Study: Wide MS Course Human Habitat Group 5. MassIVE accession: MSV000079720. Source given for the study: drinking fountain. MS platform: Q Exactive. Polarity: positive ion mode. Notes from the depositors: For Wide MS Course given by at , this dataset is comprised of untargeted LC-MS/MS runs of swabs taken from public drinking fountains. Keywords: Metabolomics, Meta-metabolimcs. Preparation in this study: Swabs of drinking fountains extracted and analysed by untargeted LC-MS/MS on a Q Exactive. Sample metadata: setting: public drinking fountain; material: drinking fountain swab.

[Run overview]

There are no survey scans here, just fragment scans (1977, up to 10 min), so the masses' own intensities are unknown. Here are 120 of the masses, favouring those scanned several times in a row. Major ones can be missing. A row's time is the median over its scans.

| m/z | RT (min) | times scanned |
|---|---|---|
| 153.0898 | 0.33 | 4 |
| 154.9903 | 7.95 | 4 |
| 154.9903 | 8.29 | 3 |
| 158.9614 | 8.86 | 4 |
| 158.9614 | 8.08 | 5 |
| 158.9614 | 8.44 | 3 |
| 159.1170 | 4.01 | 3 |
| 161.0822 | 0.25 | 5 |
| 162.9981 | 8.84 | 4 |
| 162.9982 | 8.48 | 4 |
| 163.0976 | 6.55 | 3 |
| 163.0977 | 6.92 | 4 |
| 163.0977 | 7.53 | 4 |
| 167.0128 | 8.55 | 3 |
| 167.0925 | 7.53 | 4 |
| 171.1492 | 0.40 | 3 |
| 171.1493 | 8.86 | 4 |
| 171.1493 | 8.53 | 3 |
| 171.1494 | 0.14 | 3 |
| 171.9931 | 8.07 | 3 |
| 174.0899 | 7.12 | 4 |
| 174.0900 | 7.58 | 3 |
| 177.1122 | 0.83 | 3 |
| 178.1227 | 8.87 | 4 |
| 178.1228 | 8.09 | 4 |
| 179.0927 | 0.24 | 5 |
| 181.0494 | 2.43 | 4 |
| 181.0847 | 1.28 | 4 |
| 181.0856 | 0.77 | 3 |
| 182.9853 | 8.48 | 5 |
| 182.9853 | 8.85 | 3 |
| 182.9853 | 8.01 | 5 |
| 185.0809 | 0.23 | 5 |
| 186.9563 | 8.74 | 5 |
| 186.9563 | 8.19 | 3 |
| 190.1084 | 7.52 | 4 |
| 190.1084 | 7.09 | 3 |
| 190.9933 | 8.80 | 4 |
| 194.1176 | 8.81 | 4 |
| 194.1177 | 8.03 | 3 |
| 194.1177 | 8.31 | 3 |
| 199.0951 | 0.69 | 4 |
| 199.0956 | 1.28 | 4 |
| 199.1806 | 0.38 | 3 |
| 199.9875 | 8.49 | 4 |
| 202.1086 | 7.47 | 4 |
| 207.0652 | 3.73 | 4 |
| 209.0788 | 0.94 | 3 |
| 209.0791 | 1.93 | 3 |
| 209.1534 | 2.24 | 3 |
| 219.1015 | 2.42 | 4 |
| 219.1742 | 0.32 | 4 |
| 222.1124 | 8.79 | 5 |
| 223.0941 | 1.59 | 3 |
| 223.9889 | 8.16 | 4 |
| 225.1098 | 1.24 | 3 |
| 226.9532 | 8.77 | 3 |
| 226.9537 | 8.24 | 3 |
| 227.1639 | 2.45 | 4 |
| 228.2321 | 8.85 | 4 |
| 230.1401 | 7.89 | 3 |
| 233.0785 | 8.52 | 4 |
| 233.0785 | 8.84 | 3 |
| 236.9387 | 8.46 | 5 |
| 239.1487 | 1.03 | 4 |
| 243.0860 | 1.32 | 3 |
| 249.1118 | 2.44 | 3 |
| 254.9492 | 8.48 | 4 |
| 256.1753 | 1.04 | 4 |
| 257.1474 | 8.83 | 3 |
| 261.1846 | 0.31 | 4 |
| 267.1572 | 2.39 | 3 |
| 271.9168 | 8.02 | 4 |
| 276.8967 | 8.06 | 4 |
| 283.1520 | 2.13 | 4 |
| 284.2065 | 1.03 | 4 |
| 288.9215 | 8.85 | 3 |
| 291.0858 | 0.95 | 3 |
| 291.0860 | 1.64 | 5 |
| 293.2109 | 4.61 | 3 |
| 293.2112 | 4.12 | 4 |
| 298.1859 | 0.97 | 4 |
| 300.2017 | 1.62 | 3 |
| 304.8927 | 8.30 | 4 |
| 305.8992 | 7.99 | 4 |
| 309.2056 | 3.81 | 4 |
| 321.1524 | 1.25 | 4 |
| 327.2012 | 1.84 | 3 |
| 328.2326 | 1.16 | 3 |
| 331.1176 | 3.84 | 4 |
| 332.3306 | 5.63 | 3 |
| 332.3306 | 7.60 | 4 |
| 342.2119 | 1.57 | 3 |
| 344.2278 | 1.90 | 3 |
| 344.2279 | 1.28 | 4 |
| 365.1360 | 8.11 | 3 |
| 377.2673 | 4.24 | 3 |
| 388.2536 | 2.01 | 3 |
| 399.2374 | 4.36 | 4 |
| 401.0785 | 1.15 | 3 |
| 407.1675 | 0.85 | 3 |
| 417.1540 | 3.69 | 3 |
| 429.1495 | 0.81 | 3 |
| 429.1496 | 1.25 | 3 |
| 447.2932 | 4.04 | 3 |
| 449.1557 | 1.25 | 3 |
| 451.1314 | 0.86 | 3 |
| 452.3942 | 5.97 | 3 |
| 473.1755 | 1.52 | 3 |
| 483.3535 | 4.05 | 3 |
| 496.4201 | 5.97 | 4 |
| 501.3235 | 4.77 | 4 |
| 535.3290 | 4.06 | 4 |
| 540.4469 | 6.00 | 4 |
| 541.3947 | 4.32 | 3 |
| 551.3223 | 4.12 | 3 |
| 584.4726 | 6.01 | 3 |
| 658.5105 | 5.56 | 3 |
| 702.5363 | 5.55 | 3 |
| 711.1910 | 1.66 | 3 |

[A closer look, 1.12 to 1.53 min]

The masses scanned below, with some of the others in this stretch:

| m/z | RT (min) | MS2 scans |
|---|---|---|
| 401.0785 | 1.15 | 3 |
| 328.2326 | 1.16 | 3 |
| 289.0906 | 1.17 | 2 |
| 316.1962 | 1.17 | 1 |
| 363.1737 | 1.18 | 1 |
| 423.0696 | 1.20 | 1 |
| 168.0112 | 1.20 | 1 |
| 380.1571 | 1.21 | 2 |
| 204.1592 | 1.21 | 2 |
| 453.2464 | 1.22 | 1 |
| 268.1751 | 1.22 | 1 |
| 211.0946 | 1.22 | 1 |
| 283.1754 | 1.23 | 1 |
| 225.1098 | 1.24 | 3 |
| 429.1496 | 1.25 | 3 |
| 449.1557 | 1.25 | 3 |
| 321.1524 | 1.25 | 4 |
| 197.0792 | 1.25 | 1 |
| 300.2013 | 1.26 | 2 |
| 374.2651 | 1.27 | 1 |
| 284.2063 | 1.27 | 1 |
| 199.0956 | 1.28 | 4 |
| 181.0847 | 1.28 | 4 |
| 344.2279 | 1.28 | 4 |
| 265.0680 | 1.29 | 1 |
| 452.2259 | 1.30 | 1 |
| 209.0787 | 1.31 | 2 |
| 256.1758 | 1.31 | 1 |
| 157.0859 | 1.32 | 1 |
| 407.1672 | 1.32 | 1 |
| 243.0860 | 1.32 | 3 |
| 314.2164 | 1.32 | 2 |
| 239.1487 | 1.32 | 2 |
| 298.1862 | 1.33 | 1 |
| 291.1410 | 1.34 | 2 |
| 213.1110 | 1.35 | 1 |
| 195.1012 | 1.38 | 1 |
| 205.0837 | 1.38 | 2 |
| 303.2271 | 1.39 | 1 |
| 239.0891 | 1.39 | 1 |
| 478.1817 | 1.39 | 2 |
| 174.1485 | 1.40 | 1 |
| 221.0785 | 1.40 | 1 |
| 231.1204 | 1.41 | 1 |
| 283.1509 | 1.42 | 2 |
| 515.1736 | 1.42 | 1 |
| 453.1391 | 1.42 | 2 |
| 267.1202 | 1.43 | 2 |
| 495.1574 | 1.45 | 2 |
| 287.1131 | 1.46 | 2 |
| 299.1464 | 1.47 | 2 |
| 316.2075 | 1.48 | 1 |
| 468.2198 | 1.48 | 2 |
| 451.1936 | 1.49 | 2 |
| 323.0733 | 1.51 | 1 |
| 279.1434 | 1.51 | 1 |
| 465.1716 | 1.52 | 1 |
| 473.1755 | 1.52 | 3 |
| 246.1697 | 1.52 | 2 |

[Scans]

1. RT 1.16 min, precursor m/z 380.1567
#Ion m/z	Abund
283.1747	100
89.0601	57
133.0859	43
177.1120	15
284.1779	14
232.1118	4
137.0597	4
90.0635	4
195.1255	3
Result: [M+NH4]+ of C12H26O10S; best candidate, uncertain: O=S(=O)(O)OCCOCCOCCOCCOCCOCCO. (p = 0.62). Likely class: Organic sulfuric acids and derivatives.
Fragment ions:
- 89.0601 C4H9O2+
- 283.1747 C12H27O7+ (H3NO3S lost)
Structure candidates for C12H26O10S [M+NH4]+, most likely first:
- O=S(=O)(O)OCCOCCOCCOCCOCCOCCO 0.62
- not listed 0.38

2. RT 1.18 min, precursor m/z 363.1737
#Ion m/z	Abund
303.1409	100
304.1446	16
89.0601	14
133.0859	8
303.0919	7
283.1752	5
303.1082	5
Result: Low-mass fragments fit 89.0601 C4H9O2+. Candidate ion formulas, none certain: C19H27N2O3S+ 0.33.

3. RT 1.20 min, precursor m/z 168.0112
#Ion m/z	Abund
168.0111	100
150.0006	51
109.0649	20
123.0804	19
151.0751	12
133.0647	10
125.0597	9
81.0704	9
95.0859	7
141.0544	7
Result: Best ion formula, uncertain: C7H6NO2S+.

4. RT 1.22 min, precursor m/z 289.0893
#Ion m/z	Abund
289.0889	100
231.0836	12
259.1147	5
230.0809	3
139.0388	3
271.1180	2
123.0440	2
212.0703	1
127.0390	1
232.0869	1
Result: Low-mass fragments fit 139.0388 C7H7O3+, 127.0390 C6H7O3+, 123.0440 C7H7O2+.

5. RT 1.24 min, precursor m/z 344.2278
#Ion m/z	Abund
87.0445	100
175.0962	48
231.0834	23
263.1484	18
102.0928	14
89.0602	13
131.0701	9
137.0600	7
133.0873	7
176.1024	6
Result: [M+NH4]+ of C14H30O8, probably heptaethylene glycol, OCCOCCOCCOCCOCCOCCOCCO. (p = 0.79). Likely class: Organooxygen compounds.
Fragment ions:
- 87.0445 C4H7O2+
- 89.0602 C4H9O2+ from *CCOCCO
- 131.0701 C6H11O3+
- 137.0600 C8H9O2+
- 175.0962 C8H15O4+
- 263.1484 C12H23O6+
Structure candidates for C14H30O8 [M+NH4]+, most likely first:
- heptaethylene glycol, OCCOCCOCCOCCOCCOCCOCCO 0.79
- not listed 0.21

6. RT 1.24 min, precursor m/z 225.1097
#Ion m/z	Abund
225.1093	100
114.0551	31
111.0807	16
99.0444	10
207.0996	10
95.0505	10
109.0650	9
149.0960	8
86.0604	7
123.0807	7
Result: Best ion formula, uncertain: C10H18NaO4+. A better scan would help confirm this.

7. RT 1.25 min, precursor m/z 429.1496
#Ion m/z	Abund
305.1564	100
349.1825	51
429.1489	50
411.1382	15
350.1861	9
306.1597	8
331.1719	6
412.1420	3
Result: Likely formula C14H31O11P ([M+Na]+, ion C14H31NaO11P+). (p = 0.89). Likely class: Organic phosphoric acids and derivatives. This ion alone may not settle the call.
Fragment ions:
- 305.1564 C12H26NaO7+
- 331.1719 C14H28NaO7+ (H3PO4 lost)
- 349.1825 C14H30NaO8+ (HPO3 lost)
- 411.1382 C14H29NaO10P+ (H2O lost)
- 429.1489 C14H31NaO11P+ precursor

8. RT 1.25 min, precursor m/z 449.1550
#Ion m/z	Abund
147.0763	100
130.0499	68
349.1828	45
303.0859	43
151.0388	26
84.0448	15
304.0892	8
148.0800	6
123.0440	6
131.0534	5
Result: Likely formula C21H24N2O9 ([M+H]+, ion C21H25N2O9+). (p = 0.87).
Fragment ions:
- 84.0448 C4H6NO+
- 123.0440 C7H7O2+
- 130.0499 C5H8NO3+
- 147.0763 C5H11N2O3+
- 151.0388 C8H7O3+
- 303.0859 C16H15O6+
Structure candidates for C21H24N2O9 [M+H]+, most likely first:
- NC(=O)CCC(NCc1c(O)cc(O)c2c1OC(c1ccc(O)c(O)c1)C(O)C2)C(=O)O (in silico) 0.15
- not listed 0.85

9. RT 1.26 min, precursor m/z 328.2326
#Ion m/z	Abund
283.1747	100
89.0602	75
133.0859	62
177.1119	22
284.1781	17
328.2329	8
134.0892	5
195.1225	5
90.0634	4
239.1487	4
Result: [M+NH4]+ of C14H30O7; best candidate, uncertain: CCOCCOCCOCCOCCOCCOCCO. (p = 0.62). Likely class: Organooxygen compounds.
Fragment ions:
- 89.0602 C4H9O2+
- 195.1225 C8H19O5+
- 283.1747 C12H27O7+ (C2H7N lost)
- 328.2329 C14H34NO7+ precursor
Structure candidates for C14H30O7 [M+NH4]+, most likely first:
- CCOCCOCCOCCOCCOCCOCCO 0.62
- not listed 0.38

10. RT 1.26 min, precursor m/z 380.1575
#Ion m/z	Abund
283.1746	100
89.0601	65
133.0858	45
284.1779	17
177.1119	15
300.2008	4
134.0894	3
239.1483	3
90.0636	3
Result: [M+NH4]+ of C12H26O10S; best candidate, uncertain: O=S(=O)(O)OCCOCCOCCOCCOCCOCCO. (p = 0.63). Likely class: Organic sulfuric acids and derivatives.
Fragment ions:
- 89.0601 C4H9O2+
- 283.1746 C12H27O7+ (H3NO3S lost)
Structure candidates for C12H26O10S [M+NH4]+, most likely first:
- O=S(=O)(O)OCCOCCOCCOCCOCCOCCO 0.63
- not listed 0.37

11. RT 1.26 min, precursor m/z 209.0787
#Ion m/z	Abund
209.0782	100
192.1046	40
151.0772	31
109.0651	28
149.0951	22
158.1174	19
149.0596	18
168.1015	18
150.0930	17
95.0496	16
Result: Best ion formula, uncertain: C9H14NaO4+. This ion alone may not settle the call.

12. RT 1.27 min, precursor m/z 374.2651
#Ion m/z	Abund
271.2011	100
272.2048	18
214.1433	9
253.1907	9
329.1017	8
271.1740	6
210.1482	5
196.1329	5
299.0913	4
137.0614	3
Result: Candidate ion formulas, none certain: C18H36N3O5+ 0.18.

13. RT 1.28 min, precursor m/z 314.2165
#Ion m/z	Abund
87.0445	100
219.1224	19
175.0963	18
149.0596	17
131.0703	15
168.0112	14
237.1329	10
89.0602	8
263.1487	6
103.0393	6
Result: Best ion formula, uncertain: C13H32NO7+. This spectrum alone may not be enough to confirm it. (p = 0.59).
Fragment ions:
- 87.0445 C4H7O2+
- 89.0602 C4H9O2+
- 103.0393 C4H7O3+
- 131.0703 C6H11O3+
- 149.0596 C9H9O2+
- 219.1224 C10H19O5+
- 237.1329 C10H21O6+
Structure candidates for C13H28O7 [M+NH4]+, most likely first:
- hexaethylene glycol monomethyl ether, COCCOCCOCCOCCOCCOCCO 0.18
- OCCCOCCOCCOCCOCCOCCO 0.04
- not listed 0.78

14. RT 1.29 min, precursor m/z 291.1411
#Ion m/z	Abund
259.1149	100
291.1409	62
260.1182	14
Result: Best ion formula, uncertain: C11H24NaO7+. This ion alone may not settle the call. (p = 0.59).
Fragment ions:
- 259.1149 C10H20NaO6+ (CH4O lost)
- 291.1409 C11H24NaO7+ precursor

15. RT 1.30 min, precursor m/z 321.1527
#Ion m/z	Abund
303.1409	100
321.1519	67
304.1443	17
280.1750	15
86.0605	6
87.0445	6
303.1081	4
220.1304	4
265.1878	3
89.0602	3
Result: Low-mass fragments fit 87.0445 C4H7O2+, 86.0605 C4H8NO+.

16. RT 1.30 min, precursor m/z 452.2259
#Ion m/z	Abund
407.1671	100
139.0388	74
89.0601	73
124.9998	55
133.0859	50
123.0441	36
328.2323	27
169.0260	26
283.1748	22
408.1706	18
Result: Low-mass fragments fit 139.0388 C7H7O3+, 123.0441 C7H7O2+, 89.0601 C4H9O2+.

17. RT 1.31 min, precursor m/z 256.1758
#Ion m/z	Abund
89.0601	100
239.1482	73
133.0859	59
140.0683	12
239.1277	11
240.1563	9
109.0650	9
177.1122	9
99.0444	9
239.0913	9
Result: [M+NH4]+ of C10H22O6, probably pentaethylene glycol, OCCOCCOCCOCCOCCO. (p = 0.79). Likely class: Organooxygen compounds.
Fragment ions:
- 89.0601 C4H9O2+ from *CCOCCO
- 99.0444 C5H7O2+
- 109.0650 C7H9O+
- 239.1482 C10H23O6+ (NH3 lost)
Structure candidates for C10H22O6 [M+NH4]+, most likely first:
- pentaethylene glycol, OCCOCCOCCOCCOCCO 0.79
- not listed 0.21

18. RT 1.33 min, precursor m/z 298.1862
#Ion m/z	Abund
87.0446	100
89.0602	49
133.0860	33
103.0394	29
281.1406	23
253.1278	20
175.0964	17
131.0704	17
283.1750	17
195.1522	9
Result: Likely formula C12H24O7 ([M+NH4]+, ion C12H28NO7+). (p = 0.79).
Fragment ions:
- 87.0446 C4H7O2+
- 89.0602 C4H9O2+
- 103.0394 C4H7O3+
- 131.0704 C6H11O3+
- 253.1278 C10H21O7+ (C2H7N lost)

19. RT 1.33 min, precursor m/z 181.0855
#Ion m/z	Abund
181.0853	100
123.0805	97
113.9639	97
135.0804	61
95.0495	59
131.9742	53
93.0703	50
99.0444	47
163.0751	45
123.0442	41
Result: Best ion formula, uncertain: C10H13O3+. Possibly formed in the source. (p = 0.67).
Fragment ions:
- 93.0703 C7H9+ (C3H4O3 lost)
- 95.0495 C6H7O+ (C4H6O2 lost)
- 99.0444 C5H7O2+ (C5H6O lost)
- 123.0442 C7H7O2+ (C3H6O lost)
- 123.0805 C8H11O+ (C2H2O2 lost)
- 135.0804 C9H11O+ (CH2O2 lost)
- 163.0751 C10H11O2+ (H2O lost)
- 181.0853 C10H13O3+ precursor

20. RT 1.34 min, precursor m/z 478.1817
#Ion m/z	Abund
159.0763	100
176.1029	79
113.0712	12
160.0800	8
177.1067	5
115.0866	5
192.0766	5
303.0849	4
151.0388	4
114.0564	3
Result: Low-mass fragments fit 159.0763 C6H11N2O3+, 115.0866 C5H11N2O+, 113.0712 C5H9N2O+.

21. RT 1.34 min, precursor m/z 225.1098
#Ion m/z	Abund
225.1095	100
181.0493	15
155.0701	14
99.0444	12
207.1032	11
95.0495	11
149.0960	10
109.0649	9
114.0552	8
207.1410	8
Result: Best ion formula, uncertain: C10H18NaO4+. A better scan would help confirm this. (p = 0.73).
Fragment ions:
- 95.0495 C6H7O+
- 99.0444 C5H7O2+
- 109.0649 C7H9O+
- 149.0960 C10H13O+
- 155.0701 C8H11O3+
- 225.1095 C10H18NaO4+ precursor

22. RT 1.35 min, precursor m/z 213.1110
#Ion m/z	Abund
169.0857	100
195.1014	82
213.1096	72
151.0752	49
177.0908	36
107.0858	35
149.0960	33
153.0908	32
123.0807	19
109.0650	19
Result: Neutral losses: H2O to 195.1014, 2 H2O to 177.0908, C2H4O2 to 153.0908, CH2O2 + H2O to 149.0960. Candidate ion formulas, none certain: C11H17O4+ 0.89. Under C11H17O4+: assigned ions: 195.1014 C11H15O3+, 177.0908 C11H13O2+, 169.0857 C9H13O3+, 153.0908 C9H13O2+, 151.0752 C9H11O2+, 149.0960 C10H13O+, 123.0807 C8H11O+, 109.0650 C7H9O+, 107.0858 C8H11+.

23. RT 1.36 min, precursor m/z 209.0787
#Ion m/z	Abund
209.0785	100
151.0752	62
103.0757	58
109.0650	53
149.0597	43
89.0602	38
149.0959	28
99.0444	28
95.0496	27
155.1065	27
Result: Best ion formula, uncertain: C9H14NaO4+. This ion alone may not settle the call. (p = 0.71).
Fragment ions:
- 89.0602 C4H9O2+
- 95.0496 C6H7O+
- 99.0444 C5H7O2+
- 103.0757 C5H11O2+
- 109.0650 C7H9O+
- 149.0597 C9H9O2+
- 151.0752 C9H11O2+
- 209.0785 C9H14NaO4+ precursor

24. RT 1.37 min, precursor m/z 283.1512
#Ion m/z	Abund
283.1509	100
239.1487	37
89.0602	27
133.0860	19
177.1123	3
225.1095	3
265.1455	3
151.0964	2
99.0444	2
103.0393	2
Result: Likely formula C13H24O5 ([M+Na]+, ion C13H24NaO5+). A better scan would help confirm this. (p = 0.71).
Fragment ions:
- 89.0602 C4H9O2+
- 99.0444 C5H7O2+
- 103.0393 C4H7O3+
- 151.0964 C6H15O4+
- 225.1095 C10H18NaO4+ (C3H6O lost)
- 283.1509 C13H24NaO5+ precursor

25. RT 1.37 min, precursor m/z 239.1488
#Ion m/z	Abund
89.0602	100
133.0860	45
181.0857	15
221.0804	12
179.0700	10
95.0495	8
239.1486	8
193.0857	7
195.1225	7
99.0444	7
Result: Comes out with scan 17, and the two masses fit one molecule, C10H22O6, as [M+NH4]+ there and [M+H]+ here. [M+H]+ of C10H22O6; a weak lead is pentaethylene glycol, OCCOCCOCCOCCOCCO or something close to it. (p = 0.58).
Fragment ions:
- 89.0602 C4H9O2+
- 95.0495 C6H7O+
- 99.0444 C5H7O2+
- 195.1225 C8H19O5+ (C2H4O lost)
- 239.1486 C10H23O6+ precursor
Structure candidates for C10H22O6 [M+H]+, most likely first:
- pentaethylene glycol, OCCOCCOCCOCCOCCO 0.43
- not listed 0.57

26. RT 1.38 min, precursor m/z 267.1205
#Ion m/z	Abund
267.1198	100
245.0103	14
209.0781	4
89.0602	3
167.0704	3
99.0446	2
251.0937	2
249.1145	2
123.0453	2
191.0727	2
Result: Best ion formula, uncertain: C12H20NaO5+. A better scan would help confirm this.

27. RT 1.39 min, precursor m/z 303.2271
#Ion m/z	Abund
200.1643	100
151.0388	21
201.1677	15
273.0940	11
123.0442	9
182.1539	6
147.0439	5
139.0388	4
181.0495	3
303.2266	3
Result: Candidate ion formulas, none certain: C15H31N2O4+ 0.26.

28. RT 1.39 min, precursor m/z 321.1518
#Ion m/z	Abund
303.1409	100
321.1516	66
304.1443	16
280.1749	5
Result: Neutral losses: H2O to 303.1409. Candidate ion formulas, none certain: C18H25O3S+ 0.31.

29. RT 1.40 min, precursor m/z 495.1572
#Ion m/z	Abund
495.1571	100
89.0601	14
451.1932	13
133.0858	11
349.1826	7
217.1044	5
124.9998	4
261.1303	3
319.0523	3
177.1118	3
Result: Low-mass fragments fit 89.0601 C4H9O2+.

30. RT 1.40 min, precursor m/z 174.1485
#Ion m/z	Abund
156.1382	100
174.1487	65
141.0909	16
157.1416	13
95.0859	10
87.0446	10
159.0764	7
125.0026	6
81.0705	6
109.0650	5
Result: Likely formula C9H19NO2 ([M+H]+, ion C9H20NO2+). (p = 0.88).
Fragment ions:
- 81.0705 C6H9+
- 87.0446 C4H7O2+ (C5H13N lost)
- 95.0859 C7H11+
- 156.1382 C9H18NO+ (H2O lost)
- 174.1487 C9H20NO2+ precursor

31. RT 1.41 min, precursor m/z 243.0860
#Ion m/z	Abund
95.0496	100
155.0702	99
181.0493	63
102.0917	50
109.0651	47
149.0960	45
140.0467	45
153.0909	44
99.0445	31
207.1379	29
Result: [M+H]+ of C11H14O6; best candidate, uncertain: 2,3-dihydroxy-1-(4-hydroxy-3,5-dimethoxyphenyl)propan-1-one, COc1cc(C(=O)C(O)CO)cc(OC)c1O. (p = 0.58).
Fragment ions:
- 95.0496 C6H7O+
- 99.0445 C5H7O2+
- 109.0651 C7H9O+
- 140.0467 C7H8O3+•
- 153.0909 C9H13O2+ (C2H2O4 lost)
- 155.0702 C8H11O3+ (C3H4O3 lost)
- 181.0493 C9H9O4+ (C2H6O2 lost)
Structure candidates for C11H14O6 [M+H]+, most likely first:
- 2,3-dihydroxy-1-(4-hydroxy-3,5-dimethoxyphenyl)propan-1-one, COc1cc(C(=O)C(O)CO)cc(OC)c1O 0.58
- methyl 2-hydroxy-2-(4-hydroxy-3,5-dimethoxyphenyl)acetate, COC(=O)C(O)c1cc(OC)c(O)c(OC)c1 0.03
- not listed 0.39

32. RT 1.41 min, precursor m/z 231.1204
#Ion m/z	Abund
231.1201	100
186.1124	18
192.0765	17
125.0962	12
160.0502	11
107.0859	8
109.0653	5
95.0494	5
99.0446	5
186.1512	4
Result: Low-mass fragments fit 107.0859 C8H11+.

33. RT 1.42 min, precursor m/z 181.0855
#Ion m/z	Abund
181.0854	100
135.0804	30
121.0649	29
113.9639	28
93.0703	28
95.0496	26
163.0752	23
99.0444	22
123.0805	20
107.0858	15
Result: Best ion formula, uncertain: C10H13O3+. Possibly formed in the source. (p = 0.88).
Fragment ions:
- 93.0703 C7H9+ (C3H4O3 lost)
- 95.0496 C6H7O+ (C4H6O2 lost)
- 99.0444 C5H7O2+ (C5H6O lost)
- 107.0858 C8H11+ (C2H2O3 lost)
- 121.0649 C8H9O+ (C2H4O2 lost)
- 123.0805 C8H11O+ (C2H2O2 lost)
- 135.0804 C9H11O+ (CH2O2 lost)
- 163.0752 C10H11O2+ (H2O lost)
- 181.0854 C10H13O3+ precursor

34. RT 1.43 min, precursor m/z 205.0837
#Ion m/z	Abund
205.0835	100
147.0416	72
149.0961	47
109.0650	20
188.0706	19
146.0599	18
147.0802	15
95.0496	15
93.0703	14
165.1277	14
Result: Best ion formula, uncertain: C10H14NaO3+. (p = 0.87).
Fragment ions:
- 93.0703 C7H9+
- 95.0496 C6H7O+
- 109.0650 C7H9O+ (C3H5NaO2 lost)
- 147.0416 C7H8NaO2+ (C3H6O lost)
- 147.0802 C10H11O+
- 205.0835 C10H14NaO3+ precursor

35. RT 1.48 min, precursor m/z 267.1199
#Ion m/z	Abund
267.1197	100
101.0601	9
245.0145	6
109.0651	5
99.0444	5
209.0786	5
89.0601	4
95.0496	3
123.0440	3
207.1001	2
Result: Best ion formula, uncertain: C12H20NaO5+. A better scan would help confirm this.

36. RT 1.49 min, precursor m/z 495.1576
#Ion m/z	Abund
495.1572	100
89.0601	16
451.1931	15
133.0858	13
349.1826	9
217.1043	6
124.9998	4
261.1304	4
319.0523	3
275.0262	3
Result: Low-mass fragments fit 89.0601 C4H9O2+.

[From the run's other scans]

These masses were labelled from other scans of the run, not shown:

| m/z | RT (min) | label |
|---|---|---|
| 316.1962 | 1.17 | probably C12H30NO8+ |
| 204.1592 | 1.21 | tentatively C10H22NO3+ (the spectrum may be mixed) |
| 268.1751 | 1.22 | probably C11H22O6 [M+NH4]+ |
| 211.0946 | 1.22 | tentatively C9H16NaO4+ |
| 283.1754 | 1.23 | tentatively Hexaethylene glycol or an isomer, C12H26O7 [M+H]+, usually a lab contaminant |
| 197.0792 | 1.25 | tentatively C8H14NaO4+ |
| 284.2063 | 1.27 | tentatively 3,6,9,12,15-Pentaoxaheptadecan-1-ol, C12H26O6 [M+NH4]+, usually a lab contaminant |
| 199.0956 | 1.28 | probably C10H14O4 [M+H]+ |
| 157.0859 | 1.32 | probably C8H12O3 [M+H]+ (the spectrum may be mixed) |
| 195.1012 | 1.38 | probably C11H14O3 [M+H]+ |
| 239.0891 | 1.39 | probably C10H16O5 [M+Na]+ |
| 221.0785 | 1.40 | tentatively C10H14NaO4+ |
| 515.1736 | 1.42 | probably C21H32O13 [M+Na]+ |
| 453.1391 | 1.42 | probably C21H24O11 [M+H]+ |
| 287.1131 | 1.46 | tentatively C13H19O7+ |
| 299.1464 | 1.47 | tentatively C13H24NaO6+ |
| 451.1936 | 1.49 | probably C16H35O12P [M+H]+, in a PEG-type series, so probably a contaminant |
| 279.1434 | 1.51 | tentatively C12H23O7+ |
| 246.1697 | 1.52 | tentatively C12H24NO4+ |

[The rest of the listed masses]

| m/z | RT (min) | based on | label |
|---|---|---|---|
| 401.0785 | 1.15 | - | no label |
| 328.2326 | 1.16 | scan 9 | tentatively CCOCCOCCOCCOCCOCCOCCO, C14H30O7 [M+NH4]+, usually a lab contaminant |
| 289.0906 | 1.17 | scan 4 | no label |
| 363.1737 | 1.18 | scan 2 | no label |
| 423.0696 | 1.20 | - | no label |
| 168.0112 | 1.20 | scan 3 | tentatively C7H6NO2S+ |
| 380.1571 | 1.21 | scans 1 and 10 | tentatively O=S(=O)(O)OCCOCCOCCOCCOCCOCCO, C12H26O10S [M+NH4]+, usually a lab contaminant |
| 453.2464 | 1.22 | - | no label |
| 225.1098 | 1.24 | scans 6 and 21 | tentatively C10H18NaO4+ |
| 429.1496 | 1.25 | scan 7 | probably C14H31O11P [M+Na]+, in a PEG-type series, so probably a contaminant |
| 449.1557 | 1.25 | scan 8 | probably C21H24N2O9 [M+H]+ |
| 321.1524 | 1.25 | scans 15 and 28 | no label |
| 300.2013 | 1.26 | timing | probably [M+NH4]+ of the molecule that gives 283.1754 (tentatively Hexaethylene glycol or an isomer), usually a lab contaminant |
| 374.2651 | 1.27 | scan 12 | no label |
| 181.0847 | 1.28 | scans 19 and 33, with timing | probably [M+H-H2O]+ of the molecule that gives 199.0956 (C10H14O4) |
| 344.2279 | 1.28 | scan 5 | likely heptaethylene glycol, C14H30O8 [M+NH4]+, usually a lab contaminant |
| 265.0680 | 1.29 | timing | probably [M+Na]+ of the molecule that gives 243.0860 (C11H14O6) |
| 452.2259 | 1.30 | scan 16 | no label |
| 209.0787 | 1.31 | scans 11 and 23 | tentatively C9H14NaO4+ |
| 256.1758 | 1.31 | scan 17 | likely pentaethylene glycol, C10H22O6 [M+NH4]+, usually a lab contaminant |
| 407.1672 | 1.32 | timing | probably [M+H]+ of the molecule that gives 429.1496 (C14H31O11P), in a PEG-type series, so probably a contaminant |
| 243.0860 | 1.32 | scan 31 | tentatively 2,3-dihydroxy-1-(4-hydroxy-3,5-dimethoxyphenyl)propan-1-one, C11H14O6 [M+H]+ |
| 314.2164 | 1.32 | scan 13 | tentatively C13H32NO7+ |
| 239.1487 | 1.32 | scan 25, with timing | probably [M+H]+ of the molecule that gives 256.1758 (likely pentaethylene glycol), usually a lab contaminant |
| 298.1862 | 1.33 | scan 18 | probably C12H24O7 [M+NH4]+ |
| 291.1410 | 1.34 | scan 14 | tentatively C11H24NaO7+ |
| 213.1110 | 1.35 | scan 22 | no label |
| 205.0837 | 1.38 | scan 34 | tentatively C10H14NaO3+ |
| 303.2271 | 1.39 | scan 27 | no label |
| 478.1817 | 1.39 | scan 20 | no label |
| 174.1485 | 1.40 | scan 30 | probably C9H19NO2 [M+H]+ |
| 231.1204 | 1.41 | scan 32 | no label |
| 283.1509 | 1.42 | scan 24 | probably C13H24O5 [M+Na]+ |
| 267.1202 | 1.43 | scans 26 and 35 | tentatively C12H20NaO5+ |
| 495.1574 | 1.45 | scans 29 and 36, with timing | probably [M+2Na-H]+ of the molecule that gives 451.1936 (C16H35O12P), in a PEG-type series, so probably a contaminant |
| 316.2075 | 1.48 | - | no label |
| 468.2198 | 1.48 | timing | probably [M+NH4]+ of the molecule that gives 451.1936 (C16H35O12P), in a PEG-type series, so probably a contaminant |
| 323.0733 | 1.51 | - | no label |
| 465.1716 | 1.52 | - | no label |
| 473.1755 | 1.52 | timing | probably [M+Na]+ of the molecule that gives 451.1936 (C16H35O12P), in a PEG-type series, so probably a contaminant |

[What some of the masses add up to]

- At 1.23 min, 2 masses probably come from one molecule, tentatively Hexaethylene glycol or an isomer (C12H26O7), usually a lab contaminant: 283.1754 [M+H]+ and 300.2013 [M+NH4]+.
- At 1.25 min, 2 masses probably come from one molecule, C14H31O11P, in a PEG-type series, so probably a contaminant: 429.1496 [M+Na]+ and 407.1672 [M+H]+.
- At 1.28 min, 2 masses probably come from one molecule, C10H14O4: 199.0956 [M+H]+ and 181.0847 [M+H-H2O]+.
- At 1.31 min, 2 masses probably come from one molecule, likely pentaethylene glycol (C10H22O6), usually a lab contaminant: 256.1758 [M+NH4]+ and 239.1487 [M+H]+.
- At 1.32 min, 2 masses probably come from one molecule, tentatively 2,3-dihydroxy-1-(4-hydroxy-3,5-dimethoxyphenyl)propan-1-one (C11H14O6): 243.0860 [M+H]+ and 265.0680 [M+Na]+.
- At 1.49 min, 4 masses probably come from one molecule, C16H35O12P, in a PEG-type series, so probably a contaminant: 451.1936 [M+H]+, 473.1755 [M+Na]+, 468.2198 [M+NH4]+ and 495.1574 [M+2Na-H]+.